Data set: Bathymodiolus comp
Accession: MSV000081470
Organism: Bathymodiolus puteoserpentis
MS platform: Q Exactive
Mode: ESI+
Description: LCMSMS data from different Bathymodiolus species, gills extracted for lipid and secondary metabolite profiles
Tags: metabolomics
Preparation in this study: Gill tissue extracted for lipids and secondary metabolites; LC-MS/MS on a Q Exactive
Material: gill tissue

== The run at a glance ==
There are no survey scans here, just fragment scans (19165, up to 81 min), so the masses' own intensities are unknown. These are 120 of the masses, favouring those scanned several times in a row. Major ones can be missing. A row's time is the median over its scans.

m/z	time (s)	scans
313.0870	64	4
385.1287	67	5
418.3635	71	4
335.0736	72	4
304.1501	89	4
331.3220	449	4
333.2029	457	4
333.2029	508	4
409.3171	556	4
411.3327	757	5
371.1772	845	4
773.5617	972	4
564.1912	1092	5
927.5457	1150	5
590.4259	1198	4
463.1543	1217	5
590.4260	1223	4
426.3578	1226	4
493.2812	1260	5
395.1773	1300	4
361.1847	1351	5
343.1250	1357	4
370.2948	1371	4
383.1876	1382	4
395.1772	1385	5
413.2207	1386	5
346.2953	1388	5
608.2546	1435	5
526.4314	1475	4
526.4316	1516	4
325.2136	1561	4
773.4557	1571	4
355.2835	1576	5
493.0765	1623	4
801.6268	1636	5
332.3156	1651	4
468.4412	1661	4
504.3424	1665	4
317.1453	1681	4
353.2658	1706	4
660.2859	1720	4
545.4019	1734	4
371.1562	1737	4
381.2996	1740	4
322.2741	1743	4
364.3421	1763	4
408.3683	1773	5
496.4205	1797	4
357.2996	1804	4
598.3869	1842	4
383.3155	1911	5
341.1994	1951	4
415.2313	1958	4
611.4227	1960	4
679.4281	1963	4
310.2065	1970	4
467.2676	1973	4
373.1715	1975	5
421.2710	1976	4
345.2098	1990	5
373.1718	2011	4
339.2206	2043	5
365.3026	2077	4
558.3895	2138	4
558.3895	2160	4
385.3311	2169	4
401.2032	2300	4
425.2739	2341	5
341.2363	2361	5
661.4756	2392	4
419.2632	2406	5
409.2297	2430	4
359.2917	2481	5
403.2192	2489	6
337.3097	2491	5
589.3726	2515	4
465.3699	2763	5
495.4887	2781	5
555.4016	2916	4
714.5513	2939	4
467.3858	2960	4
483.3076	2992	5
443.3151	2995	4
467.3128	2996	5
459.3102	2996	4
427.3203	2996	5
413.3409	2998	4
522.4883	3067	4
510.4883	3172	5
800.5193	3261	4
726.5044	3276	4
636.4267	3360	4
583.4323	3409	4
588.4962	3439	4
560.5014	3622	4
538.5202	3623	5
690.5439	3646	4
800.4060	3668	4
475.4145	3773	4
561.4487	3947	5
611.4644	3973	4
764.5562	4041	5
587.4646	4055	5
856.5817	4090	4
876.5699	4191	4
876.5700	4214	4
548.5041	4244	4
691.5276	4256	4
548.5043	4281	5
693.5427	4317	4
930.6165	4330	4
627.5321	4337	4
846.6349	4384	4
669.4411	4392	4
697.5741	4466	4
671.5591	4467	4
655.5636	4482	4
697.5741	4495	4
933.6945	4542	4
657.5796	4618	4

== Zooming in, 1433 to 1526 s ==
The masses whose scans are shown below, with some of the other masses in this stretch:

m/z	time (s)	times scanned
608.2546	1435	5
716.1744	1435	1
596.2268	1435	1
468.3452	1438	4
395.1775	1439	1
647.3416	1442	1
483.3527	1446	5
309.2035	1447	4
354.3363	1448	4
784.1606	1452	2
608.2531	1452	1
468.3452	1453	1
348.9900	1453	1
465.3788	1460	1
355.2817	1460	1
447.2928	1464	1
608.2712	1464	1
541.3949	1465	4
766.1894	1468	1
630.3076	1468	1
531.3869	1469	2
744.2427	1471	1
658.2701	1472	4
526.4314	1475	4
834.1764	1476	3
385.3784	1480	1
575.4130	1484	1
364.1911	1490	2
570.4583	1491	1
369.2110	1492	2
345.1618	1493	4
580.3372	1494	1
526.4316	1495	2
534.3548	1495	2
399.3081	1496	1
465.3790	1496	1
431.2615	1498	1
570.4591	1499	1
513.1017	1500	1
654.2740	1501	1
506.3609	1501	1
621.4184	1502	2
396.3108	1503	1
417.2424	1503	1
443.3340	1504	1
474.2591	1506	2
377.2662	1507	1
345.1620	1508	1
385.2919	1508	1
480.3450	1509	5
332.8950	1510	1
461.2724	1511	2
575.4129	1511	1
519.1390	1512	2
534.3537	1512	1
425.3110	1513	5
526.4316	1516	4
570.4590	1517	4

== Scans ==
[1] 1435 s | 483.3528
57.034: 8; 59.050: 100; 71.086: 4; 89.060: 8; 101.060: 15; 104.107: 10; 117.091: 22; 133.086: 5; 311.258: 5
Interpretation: C24H51O9+; most likely C24H50O9 as [M+H]+. No structure assigned. (p = 0.86).
Annotated peaks:
- m/z 57.034 C3H5O+
- m/z 59.050 C3H7O+
- m/z 71.086 C5H11+
- m/z 89.060 C4H9O2+
- m/z 101.060 C5H9O2+
- m/z 117.091 C6H13O2+
- m/z 133.086 C6H13O3+

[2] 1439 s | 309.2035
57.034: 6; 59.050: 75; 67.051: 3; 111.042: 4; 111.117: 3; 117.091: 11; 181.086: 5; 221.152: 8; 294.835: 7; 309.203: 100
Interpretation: [M+Na]+ of C16H30O4; best candidate, uncertain: 2,2,4-Trimethyl-1,3-pentadienol diisobutyrate, CC(C)C(=O)OCC(C)(C)C(OC(=O)C(C)C)C(C)C. (p = 0.52).
Annotated peaks:
- m/z 57.034 C3H5O+
- m/z 59.050 C3H7O+
- m/z 111.042 C4H8NaO2+
- m/z 111.117 C8H15+
- m/z 117.091 C6H13O2+
- m/z 221.152 C12H22NaO2+ (loss of C4H8O2)
- m/z 309.203 C16H30NaO4+ precursor
Candidates for C16H30O4 [M+Na]+, with the chance of each:
- 2,2,4-Trimethyl-1,3-pentadienol diisobutyrate, CC(C)C(=O)OCC(C)(C)C(OC(=O)C(C)C)C(C)C, p=52%
- something else, p=48%

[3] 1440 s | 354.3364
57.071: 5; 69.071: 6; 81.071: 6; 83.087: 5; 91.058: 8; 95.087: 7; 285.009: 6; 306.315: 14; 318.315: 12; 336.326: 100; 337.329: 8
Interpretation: Tentatively the lipid SPB 22:2;O2 (C22H43NO2, [M+H]+). This scan alone may not settle the call. (p = 0.51).
Annotated peaks:
- m/z 336.326 C22H42NO+ (loss of H2O)

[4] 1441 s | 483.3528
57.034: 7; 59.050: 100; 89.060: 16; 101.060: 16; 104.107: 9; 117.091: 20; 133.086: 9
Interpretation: Likely PPG (8), CC(O)COC(C)COC(C)COC(C)COC(C)COC(C)COC(C)COC(C)CO or a close isomer (C24H50O9, [M+H]+). (p = 0.90). Class: Organooxygen compounds.
Annotated peaks:
- m/z 57.034 C3H5O+
- m/z 59.050 C3H7O+
- m/z 89.060 C4H9O2+
- m/z 101.060 C5H9O2+
- m/z 117.091 C6H13O2+
- m/z 133.086 C6H13O3+
Candidates for C24H50O9 [M+H]+, with the chance of each:
- PPG (8), CC(O)COC(C)COC(C)COC(C)COC(C)COC(C)COC(C)COC(C)CO, p=25%
- CC(O)COC(C)COC(C)COC(C)COCC(C)OCC(C)OCC(C)OCC(C)O, p=12%
- something else, p=63%

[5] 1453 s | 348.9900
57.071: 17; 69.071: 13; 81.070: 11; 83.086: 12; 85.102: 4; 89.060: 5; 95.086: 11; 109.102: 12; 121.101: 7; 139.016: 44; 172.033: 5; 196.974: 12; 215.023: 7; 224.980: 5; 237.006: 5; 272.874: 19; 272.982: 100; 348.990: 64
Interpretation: Ion formula C9H18Cl3NaO4P+; adduct and structure open.

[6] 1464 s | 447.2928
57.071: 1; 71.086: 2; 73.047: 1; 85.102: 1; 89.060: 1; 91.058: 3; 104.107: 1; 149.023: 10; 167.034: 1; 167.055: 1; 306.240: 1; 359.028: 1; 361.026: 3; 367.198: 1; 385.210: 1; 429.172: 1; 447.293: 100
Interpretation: Ion formula C21H44NaO8+; adduct and structure open. This ion alone may not settle the call.

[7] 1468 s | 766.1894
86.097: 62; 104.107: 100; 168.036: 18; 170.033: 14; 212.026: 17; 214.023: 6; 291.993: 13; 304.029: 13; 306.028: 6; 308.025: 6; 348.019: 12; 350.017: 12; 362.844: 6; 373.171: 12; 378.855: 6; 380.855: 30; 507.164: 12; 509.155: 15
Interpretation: Low-mass fragments fit 104.107 C5H14NO+, 86.097 C5H12N+. Possible markers: 104.107 (choline).

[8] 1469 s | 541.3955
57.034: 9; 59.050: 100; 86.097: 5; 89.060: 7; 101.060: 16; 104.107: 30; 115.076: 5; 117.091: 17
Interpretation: Likely PPG (9), CC(O)COC(C)COC(C)COC(C)COC(C)COC(C)COC(C)COC(C)COC(C)CO or a close isomer (C27H56O10, [M+H]+). (p = 0.78).
Annotated peaks:
- m/z 57.034 C3H5O+
- m/z 59.050 C3H7O+
- m/z 89.060 C4H9O2+
- m/z 101.060 C5H9O2+
- m/z 115.076 C6H11O2+
- m/z 117.091 C6H13O2+
Candidates for C27H56O10 [M+H]+, with the chance of each:
- PPG (9), CC(O)COC(C)COC(C)COC(C)COC(C)COC(C)COC(C)COC(C)COC(C)CO, p=38%
- something else, p=62%

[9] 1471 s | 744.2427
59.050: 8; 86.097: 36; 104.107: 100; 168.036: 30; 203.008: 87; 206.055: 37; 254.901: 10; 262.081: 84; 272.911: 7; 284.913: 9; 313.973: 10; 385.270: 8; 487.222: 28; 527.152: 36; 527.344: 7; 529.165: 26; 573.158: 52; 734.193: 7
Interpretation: Low-mass fragments fit 104.107 C5H14NO+, 86.097 C5H12N+, 59.050 C3H7O+. Possible markers: 104.107 (choline), 86.097 (leucine or isoleucine immonium).

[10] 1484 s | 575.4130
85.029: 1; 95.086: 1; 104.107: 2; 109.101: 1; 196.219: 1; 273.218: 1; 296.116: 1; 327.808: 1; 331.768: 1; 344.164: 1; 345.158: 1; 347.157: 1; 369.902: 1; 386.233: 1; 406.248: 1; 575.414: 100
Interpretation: Ion formula probably C29H60NaO9+. This ion alone may not settle the call.

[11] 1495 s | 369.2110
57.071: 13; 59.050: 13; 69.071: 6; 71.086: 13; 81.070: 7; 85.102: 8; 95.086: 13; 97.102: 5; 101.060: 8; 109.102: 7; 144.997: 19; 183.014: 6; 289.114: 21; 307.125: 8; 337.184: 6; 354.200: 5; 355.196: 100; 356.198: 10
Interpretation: Low-mass fragments fit 109.102 C8H13+, 101.060 C5H9O2+, 95.086 C7H11+, 85.102 C6H13+, 81.070 C6H9+, 71.086 C5H11+, 69.071 C5H9+.

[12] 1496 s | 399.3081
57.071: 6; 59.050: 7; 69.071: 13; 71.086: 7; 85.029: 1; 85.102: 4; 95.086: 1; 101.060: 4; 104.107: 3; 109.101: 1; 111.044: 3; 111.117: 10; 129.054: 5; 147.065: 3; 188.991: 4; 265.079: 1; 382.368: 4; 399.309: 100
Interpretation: Low-mass fragments fit 111.117 C8H15+, 111.044 C6H7O2+, 109.101 C8H13+, 104.107 C5H14NO+, 101.060 C5H9O2+, 95.086 C7H11+, 85.102 C6H13+, 85.029 C4H5O2+, 71.086 C5H11+, 69.071 C5H9+. Possible markers: 104.107 (choline).

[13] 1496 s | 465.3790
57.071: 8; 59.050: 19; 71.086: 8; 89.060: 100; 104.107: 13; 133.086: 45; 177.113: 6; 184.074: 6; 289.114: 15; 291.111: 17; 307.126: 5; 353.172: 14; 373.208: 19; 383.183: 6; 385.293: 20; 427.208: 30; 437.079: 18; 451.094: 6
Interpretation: Ion formula probably C25H53O7+. (p = 0.58).
Annotated peaks:
- m/z 57.071 C4H9+
- m/z 59.050 C3H7O+
- m/z 71.086 C5H11+
Candidates for C25H52O7 [M+H]+, with the chance of each:
- CCCCCCCCCCCCCOCCOCCOCCOCCOCCOCCO, p=31%
- something else, p=69%

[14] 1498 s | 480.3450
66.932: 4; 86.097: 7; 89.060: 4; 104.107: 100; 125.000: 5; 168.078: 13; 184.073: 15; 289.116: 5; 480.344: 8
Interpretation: C24H51NO6P+; most likely C24H50NO6P as [M+H]+. No structure assigned. (p = 0.94).
Annotated peaks:
- m/z 86.097 C5H12N+
- m/z 104.107 C5H14NO+
- m/z 125.000 C2H6O4P+
- m/z 168.078 C5H15NO3P+
- m/z 184.073 C5H15NO4P+
- m/z 480.344 C24H51NO6P+ precursor

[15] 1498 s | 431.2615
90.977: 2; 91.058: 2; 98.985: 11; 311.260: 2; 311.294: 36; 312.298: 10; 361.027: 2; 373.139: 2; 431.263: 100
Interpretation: Ion formula C20H40NaO8+; adduct and structure open. This ion alone may not settle the call.

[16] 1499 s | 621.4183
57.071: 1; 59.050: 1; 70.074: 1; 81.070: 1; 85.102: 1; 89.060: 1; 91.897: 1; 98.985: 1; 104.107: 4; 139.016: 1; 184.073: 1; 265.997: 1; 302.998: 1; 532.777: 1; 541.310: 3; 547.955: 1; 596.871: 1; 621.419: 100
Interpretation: Ion formula C30H62NaO11+; adduct and structure open. This ion alone may not settle the call.

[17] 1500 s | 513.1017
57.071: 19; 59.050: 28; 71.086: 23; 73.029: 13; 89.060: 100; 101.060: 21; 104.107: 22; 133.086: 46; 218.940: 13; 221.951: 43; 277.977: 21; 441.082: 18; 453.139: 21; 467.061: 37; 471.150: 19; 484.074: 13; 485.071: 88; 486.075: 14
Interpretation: Mass differences fit C2H6O to 467.061. Low-mass fragments fit 104.107 C5H14NO+, 101.060 C5H9O2+, 89.060 C4H9O2+, 73.029 C3H5O2+. Possible markers: 104.107 (choline), 89.060 (polyethylene glycol unit).

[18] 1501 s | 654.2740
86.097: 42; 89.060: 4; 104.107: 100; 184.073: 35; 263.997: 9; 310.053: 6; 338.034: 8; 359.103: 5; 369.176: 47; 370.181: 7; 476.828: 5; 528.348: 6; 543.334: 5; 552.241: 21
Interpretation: Low-mass fragments fit 104.107 C5H14NO+, 86.097 C5H12N+. Possible markers: 104.107 (choline).

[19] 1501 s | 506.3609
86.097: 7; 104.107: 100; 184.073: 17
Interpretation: Likely the lipid LPC O-18:2 (C26H52NO6P, [M+H]+). (p = 0.78).
Annotated peaks:
- m/z 86.097 C5H12N+
- m/z 104.107 C5H14NO+
- m/z 184.073 C5H15NO4P+

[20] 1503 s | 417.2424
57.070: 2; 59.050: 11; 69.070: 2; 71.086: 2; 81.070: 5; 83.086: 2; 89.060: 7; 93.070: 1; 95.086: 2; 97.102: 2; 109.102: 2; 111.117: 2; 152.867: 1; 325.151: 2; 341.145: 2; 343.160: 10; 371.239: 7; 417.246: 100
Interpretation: Mass differences fit CH2O2 to 371.239. Low-mass fragments fit 111.117 C8H15+, 109.102 C8H13+, 97.102 C7H13+, 95.086 C7H11+, 93.070 C7H9+, 89.060 C4H9O2+, 83.086 C6H11+, 81.070 C6H9+, 71.086 C5H11+, 69.070 C5H9+, 57.070 C4H9+. Possible markers: 89.060 (polyethylene glycol unit).

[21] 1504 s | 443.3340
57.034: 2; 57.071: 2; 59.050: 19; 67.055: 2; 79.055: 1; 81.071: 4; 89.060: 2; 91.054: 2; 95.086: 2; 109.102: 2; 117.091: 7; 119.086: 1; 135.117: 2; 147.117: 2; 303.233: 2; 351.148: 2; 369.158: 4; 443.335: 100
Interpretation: Low-mass fragments fit 147.117 C11H15+, 135.117 C10H15+, 119.086 C9H11+, 117.091 C6H13O2+, 109.102 C8H13+, 95.086 C7H11+, 91.054 C7H7+, 89.060 C4H9O2+, 81.071 C6H9+, 79.055 C6H7+, 67.055 C5H7+.

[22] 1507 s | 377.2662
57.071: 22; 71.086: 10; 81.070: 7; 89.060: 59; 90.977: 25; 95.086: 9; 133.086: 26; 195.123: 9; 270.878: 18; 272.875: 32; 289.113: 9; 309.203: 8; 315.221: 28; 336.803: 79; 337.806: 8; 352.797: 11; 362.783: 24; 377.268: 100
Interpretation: Low-mass fragments fit 133.086 C6H13O3+, 95.086 C7H11+, 89.060 C4H9O2+, 81.070 C6H9+, 71.086 C5H11+, 57.071 C4H9+. Possible markers: 133.086 (polyethylene glycol unit), 89.060 (polyethylene glycol unit).

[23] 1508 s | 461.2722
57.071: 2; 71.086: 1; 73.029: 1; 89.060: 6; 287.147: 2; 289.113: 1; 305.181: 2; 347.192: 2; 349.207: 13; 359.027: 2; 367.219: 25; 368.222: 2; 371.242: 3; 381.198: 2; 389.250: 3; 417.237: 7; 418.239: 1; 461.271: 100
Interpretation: Low-mass fragments fit 89.060 C4H9O2+, 73.029 C3H5O2+, 71.086 C5H11+, 57.071 C4H9+. Possible markers: 89.060 (polyethylene glycol unit).

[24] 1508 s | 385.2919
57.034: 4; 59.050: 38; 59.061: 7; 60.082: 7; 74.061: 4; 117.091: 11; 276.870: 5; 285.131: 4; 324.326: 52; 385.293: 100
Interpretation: Low-mass fragments fit 117.091 C6H13O2+, 74.061 C3H8NO+, 59.061 C2H7N2+.

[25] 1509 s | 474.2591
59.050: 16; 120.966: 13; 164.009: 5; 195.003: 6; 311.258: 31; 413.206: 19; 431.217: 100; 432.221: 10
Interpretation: Tentatively the lipid LPE 16:1 (C21H42NO7P, [M+Na]+). (p = 0.52).
Annotated peaks:
- m/z 59.050 C3H7O+
- m/z 164.009 C2H8NNaO4P+
- m/z 195.003 C3H9NaO6P+
- m/z 311.258 C19H35O3+
- m/z 431.217 C19H37NaO7P+ (loss of C2H5N)

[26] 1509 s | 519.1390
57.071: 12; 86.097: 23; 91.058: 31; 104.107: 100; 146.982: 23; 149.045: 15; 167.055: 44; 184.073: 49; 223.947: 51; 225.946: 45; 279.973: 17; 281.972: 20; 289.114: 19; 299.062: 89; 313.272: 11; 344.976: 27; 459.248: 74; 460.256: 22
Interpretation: Reads as siloxane background ion. This scan alone may not settle the call. (p = 0.93)

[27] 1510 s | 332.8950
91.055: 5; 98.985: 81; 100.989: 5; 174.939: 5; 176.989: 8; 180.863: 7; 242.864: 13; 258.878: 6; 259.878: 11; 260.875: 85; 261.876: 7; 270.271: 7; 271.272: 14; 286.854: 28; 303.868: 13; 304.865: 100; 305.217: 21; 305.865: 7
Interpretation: Reads as inorganic or metal-containing ion. (p = 0.80)

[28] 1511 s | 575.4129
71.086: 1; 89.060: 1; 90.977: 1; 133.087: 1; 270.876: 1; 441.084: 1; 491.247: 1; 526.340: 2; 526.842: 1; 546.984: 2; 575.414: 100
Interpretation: Ion formula probably C29H60NaO9+. This ion alone may not settle the call.

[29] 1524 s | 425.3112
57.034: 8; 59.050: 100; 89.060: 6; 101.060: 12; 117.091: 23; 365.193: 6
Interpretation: Likely PPG (7), CC(O)COC(C)COC(C)COC(C)COC(C)COC(C)COC(C)CO (C21H44O8, [M+H]+). (p = 0.71). Class: Organooxygen compounds.
Annotated peaks:
- m/z 57.034 C3H5O+
- m/z 59.050 C3H7O+
- m/z 89.060 C4H9O2+ (*COC(C)CO)
- m/z 101.060 C5H9O2+
- m/z 117.091 C6H13O2+
Candidates for C21H44O8 [M+H]+, with the chance of each:
- PPG (7), CC(O)COC(C)COC(C)COC(C)COC(C)COC(C)COC(C)CO, p=71%
- something else, p=29%

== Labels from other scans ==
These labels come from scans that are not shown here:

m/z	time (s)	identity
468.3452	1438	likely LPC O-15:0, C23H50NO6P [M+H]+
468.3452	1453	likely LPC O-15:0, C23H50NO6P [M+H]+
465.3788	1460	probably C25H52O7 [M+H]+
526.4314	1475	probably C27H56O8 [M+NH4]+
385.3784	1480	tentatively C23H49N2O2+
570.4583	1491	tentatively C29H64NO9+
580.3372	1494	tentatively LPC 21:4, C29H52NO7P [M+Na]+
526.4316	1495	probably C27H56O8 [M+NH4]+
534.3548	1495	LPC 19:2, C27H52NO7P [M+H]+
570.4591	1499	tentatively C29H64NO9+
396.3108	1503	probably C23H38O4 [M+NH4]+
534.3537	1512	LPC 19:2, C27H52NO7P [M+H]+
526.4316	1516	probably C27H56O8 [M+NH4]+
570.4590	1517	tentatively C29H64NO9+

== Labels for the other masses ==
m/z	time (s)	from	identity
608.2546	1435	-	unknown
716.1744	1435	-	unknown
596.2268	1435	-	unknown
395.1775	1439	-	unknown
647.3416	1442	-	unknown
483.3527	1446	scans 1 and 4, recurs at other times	likely PPG (8) or an isomer, C24H50O9 [M+H]+, usually a lab contaminant (perhaps background, or a peak's tail)
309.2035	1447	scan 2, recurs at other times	tentatively 2,2,4-Trimethyl-1,3-pentadienol diisobutyrate, C16H30O4 [M+Na]+, usually a lab contaminant (perhaps background, or a peak's tail)
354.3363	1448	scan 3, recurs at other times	tentatively SPB 22:2;O2, C22H43NO2 [M+H]+ (perhaps background, or a peak's tail)
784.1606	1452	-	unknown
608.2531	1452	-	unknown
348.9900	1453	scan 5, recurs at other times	probably C9H18Cl3NaO4P+ (perhaps background, or a peak's tail)
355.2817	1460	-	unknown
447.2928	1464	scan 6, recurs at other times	probably C21H44NaO8+ (perhaps background, or a peak's tail)
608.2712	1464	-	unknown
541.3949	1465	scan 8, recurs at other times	likely PPG (9) or an isomer, C27H56O10 [M+H]+, usually a lab contaminant (perhaps background, or a peak's tail)
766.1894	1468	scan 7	unknown
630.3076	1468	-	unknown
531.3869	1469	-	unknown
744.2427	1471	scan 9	unknown
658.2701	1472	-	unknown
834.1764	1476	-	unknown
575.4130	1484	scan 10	tentatively C29H60NaO9+
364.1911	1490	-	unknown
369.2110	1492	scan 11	unknown
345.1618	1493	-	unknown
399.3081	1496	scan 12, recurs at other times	unknown (perhaps background, or a peak's tail)
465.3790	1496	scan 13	tentatively C25H53O7+
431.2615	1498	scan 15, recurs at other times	probably C20H40NaO8+ (perhaps background, or a peak's tail)
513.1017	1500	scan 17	unknown
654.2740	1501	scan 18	unknown
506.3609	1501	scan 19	likely LPC O-18:2, C26H52NO6P [M+H]+
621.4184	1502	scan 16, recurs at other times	probably C30H62NaO11+ (perhaps background, or a peak's tail)
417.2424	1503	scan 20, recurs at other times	unknown (perhaps background, or a peak's tail)
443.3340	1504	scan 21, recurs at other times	unknown (perhaps background, or a peak's tail)
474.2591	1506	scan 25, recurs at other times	tentatively LPE 16:1, C21H42NO7P [M+Na]+ (perhaps background, or a peak's tail)
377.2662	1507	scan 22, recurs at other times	unknown (perhaps background, or a peak's tail)
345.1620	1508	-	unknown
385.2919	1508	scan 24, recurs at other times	unknown (perhaps background, or a peak's tail)
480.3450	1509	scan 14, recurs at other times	probably C24H50NO6P [M+H]+ (perhaps background, or a peak's tail)
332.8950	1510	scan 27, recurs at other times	probably an inorganic or metal-containing ion (perhaps background, or a peak's tail)
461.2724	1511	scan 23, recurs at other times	unknown (perhaps background, or a peak's tail)
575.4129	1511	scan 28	tentatively C29H60NaO9+
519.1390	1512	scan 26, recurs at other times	probably a siloxane background ion (perhaps background, or a peak's tail)
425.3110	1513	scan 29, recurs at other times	likely PPG (7), C21H44O8 [M+H]+, usually a lab contaminant (perhaps background, or a peak's tail)